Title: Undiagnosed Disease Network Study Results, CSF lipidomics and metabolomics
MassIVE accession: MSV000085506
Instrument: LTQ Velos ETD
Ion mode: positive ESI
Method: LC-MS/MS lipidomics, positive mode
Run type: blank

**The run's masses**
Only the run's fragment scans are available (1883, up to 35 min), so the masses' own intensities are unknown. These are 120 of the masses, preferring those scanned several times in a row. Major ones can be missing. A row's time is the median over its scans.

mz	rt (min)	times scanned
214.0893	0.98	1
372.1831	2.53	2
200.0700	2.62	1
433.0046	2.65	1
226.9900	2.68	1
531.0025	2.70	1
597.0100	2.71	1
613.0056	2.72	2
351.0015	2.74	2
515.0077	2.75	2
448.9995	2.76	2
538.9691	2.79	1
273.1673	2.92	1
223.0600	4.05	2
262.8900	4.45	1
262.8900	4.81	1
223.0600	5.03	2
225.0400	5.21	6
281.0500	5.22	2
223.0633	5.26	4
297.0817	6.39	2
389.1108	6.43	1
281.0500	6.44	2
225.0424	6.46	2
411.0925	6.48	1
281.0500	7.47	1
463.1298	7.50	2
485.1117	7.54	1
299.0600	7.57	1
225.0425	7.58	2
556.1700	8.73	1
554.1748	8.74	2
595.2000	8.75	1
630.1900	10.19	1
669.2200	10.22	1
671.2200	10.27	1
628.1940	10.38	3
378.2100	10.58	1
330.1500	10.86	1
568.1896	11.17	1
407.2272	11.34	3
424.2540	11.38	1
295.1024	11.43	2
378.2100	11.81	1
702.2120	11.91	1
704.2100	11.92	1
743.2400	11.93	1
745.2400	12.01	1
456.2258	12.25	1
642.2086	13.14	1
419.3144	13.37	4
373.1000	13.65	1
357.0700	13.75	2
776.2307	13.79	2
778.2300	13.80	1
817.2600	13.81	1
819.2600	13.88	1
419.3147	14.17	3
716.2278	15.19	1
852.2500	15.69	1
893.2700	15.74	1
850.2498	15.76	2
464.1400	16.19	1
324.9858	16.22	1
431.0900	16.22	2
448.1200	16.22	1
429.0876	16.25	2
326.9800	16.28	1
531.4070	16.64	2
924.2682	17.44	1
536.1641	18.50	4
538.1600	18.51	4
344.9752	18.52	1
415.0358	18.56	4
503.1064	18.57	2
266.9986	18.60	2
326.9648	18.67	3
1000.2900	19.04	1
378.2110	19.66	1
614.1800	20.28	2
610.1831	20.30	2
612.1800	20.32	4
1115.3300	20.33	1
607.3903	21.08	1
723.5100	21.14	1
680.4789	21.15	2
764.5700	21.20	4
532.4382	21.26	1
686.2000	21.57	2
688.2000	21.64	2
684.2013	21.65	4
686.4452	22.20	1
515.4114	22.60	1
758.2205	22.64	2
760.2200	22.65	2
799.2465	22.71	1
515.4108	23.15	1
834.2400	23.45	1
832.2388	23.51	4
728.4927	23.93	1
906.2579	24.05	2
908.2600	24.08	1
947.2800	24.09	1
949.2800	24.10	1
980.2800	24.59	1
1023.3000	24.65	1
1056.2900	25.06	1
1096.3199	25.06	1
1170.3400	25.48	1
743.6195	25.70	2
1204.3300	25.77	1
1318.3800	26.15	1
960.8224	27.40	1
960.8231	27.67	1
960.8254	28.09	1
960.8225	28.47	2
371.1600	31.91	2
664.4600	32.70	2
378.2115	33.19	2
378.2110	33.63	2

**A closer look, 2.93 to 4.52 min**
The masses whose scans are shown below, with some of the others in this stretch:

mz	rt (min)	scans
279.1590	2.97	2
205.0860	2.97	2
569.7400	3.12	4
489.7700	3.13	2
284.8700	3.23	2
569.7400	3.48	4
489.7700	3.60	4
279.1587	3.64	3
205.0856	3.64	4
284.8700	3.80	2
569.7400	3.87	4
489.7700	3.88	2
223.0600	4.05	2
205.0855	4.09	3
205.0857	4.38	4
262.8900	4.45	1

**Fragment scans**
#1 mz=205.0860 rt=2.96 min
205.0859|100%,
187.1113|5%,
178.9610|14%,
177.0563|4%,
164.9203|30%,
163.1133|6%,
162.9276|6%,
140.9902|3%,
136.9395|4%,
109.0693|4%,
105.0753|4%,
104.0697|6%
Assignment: Best ion formula, uncertain: C12H13O3+. This scan alone may not settle the call.

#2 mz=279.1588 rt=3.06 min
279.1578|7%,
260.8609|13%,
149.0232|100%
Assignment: C16H23O4+; most likely C16H22O4 as [M+H]+. No structure assigned.
Fragment ions:
149.0232 C8H5O3+ (C8H18O lost)
279.1578 C16H23O4+ (precursor)

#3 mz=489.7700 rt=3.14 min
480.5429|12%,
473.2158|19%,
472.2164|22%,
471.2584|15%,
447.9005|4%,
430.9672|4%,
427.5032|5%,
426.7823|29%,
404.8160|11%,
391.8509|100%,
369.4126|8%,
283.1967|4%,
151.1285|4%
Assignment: Likely inorganic or metal-containing ion. This scan alone may not settle the call.

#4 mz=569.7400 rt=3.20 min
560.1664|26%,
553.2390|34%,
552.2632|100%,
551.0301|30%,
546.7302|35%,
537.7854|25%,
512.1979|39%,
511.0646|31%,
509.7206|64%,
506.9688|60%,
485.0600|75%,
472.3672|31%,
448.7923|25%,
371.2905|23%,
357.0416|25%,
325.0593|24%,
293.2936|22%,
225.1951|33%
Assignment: Likely inorganic or metal-containing ion. This scan alone may not settle the call.

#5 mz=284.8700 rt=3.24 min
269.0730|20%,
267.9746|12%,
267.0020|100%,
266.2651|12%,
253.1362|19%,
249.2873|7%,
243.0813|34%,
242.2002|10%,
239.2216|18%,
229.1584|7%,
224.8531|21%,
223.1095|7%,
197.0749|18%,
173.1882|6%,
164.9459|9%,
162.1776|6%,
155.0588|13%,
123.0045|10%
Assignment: Likely inorganic or metal-containing ion. This scan alone may not settle the call.

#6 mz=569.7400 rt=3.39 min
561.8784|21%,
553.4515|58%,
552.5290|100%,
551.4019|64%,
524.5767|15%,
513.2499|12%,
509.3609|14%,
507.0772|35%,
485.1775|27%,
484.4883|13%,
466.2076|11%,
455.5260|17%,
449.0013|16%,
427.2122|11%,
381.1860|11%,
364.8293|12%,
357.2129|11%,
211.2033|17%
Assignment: Likely inorganic or metal-containing ion. This scan alone may not settle the call.

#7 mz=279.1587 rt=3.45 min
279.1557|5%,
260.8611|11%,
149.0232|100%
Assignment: C16H23O4+; most likely C16H22O4 as [M+H]+. No structure assigned.
Fragment ions:
149.0232 C8H5O3+ (C8H18O lost)

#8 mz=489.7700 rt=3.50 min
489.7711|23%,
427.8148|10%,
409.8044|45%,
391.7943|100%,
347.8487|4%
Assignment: Likely inorganic or metal-containing ion.

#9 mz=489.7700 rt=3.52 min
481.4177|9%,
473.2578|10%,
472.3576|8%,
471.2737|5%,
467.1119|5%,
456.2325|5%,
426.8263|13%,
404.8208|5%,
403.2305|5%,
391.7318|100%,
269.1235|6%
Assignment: Likely inorganic or metal-containing ion. This scan alone may not settle the call.

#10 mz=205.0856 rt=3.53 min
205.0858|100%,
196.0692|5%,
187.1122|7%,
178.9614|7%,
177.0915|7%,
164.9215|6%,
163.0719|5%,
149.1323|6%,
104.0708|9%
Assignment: Best ion formula, uncertain: C12H13O3+. This scan alone may not settle the call.

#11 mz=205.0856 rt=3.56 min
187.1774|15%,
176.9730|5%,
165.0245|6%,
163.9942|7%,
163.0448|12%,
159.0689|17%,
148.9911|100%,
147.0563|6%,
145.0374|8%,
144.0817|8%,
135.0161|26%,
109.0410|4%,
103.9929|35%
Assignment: Best ion formula, uncertain: C12H13O3+. This scan alone may not settle the call. Some main peaks are unassigned, so the spectrum may be mixed.

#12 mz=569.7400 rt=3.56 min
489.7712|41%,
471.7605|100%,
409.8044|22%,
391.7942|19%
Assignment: Likely inorganic or metal-containing ion.

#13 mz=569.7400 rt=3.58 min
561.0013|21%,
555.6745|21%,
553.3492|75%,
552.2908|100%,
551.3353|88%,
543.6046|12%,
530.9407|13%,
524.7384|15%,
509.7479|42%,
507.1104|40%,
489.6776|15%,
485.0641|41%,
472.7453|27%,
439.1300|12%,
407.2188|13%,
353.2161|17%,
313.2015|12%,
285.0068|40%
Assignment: Likely inorganic or metal-containing ion. This scan alone may not settle the call.

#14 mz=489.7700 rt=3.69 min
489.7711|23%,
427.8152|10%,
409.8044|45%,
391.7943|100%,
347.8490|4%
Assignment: Likely inorganic or metal-containing ion.

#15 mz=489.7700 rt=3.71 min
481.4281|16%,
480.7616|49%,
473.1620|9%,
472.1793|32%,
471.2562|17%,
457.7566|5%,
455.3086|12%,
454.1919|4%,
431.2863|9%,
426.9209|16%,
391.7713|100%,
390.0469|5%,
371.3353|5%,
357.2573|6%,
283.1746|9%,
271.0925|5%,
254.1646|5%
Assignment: Likely inorganic or metal-containing ion. This scan alone may not settle the call.

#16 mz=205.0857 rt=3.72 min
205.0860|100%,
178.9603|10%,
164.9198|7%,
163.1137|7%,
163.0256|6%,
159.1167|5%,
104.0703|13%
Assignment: Best ion formula, uncertain: C12H13O3+. This scan alone may not settle the call.

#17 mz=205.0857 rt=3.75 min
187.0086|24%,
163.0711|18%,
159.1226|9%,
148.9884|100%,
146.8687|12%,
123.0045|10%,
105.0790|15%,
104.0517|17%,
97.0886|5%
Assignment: Best ion formula, uncertain: C12H13O3+. This scan alone may not settle the call. Some main peaks are unassigned, so the spectrum may be mixed.

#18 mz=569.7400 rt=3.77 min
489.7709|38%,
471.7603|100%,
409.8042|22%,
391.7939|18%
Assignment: Likely inorganic or metal-containing ion.

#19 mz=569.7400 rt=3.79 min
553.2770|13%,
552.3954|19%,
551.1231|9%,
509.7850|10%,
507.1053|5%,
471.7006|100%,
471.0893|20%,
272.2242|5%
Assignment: Likely inorganic or metal-containing ion. This scan alone may not settle the call.

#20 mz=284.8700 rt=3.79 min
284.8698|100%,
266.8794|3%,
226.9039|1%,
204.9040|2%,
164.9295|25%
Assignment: Likely inorganic or metal-containing ion.

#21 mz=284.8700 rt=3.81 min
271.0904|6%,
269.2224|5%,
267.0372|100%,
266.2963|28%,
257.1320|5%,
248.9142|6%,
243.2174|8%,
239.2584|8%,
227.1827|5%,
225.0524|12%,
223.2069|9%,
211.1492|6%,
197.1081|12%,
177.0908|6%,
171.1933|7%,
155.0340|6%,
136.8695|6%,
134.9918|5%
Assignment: Likely inorganic or metal-containing ion. This scan alone may not settle the call.

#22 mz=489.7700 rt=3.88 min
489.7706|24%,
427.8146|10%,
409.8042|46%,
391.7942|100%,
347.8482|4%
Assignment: Likely inorganic or metal-containing ion.

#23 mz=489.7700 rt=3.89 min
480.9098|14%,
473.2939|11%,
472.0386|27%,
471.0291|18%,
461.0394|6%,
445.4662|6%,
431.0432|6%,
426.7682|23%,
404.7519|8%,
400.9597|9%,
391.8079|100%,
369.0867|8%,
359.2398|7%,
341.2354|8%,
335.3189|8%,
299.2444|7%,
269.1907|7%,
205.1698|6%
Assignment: Likely inorganic or metal-containing ion. This scan alone may not settle the call.

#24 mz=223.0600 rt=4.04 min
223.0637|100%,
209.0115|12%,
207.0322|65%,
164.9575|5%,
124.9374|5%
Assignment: Likely siloxane background ion.

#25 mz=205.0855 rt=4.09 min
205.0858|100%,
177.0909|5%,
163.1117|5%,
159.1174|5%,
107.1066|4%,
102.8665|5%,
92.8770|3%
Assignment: Best ion formula, uncertain: C12H13O3+. This scan alone may not settle the call.

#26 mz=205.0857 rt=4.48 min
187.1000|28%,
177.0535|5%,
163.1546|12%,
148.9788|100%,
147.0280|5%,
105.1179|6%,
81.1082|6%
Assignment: Best ion formula, uncertain: C12H13O3+. This scan alone may not settle the call. Some main peaks are unassigned, so the spectrum may be mixed.

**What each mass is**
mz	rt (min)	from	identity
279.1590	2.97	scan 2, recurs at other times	probably C16H22O4 [M+H]+ (perhaps background, or a peak's tail)
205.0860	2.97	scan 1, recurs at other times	tentatively C12H13O3+ (perhaps background, or a peak's tail)
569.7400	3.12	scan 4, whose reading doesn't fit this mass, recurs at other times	no label (perhaps background, or a peak's tail)
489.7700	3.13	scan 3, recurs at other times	probably an inorganic or metal-containing ion (perhaps background, or a peak's tail)
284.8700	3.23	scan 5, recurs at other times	probably an inorganic or metal-containing ion (perhaps background, or a peak's tail)
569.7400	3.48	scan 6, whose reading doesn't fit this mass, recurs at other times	no label (perhaps background, or a peak's tail)
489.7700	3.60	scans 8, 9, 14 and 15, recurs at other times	probably an inorganic or metal-containing ion (perhaps background, or a peak's tail)
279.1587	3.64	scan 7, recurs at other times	probably C16H22O4 [M+H]+ (perhaps background, or a peak's tail)
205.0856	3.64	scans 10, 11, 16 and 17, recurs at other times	tentatively C12H13O3+ (perhaps background, or a peak's tail)
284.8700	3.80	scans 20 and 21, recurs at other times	probably an inorganic or metal-containing ion (perhaps background, or a peak's tail)
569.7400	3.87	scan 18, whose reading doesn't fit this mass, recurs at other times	no label (perhaps background, or a peak's tail)
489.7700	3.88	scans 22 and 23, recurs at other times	probably an inorganic or metal-containing ion (perhaps background, or a peak's tail)
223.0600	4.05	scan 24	probably a siloxane background ion
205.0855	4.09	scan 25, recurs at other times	tentatively C12H13O3+ (perhaps background, or a peak's tail)
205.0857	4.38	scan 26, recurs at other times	tentatively C12H13O3+ (the spectrum may be mixed) (perhaps background, or a peak's tail)
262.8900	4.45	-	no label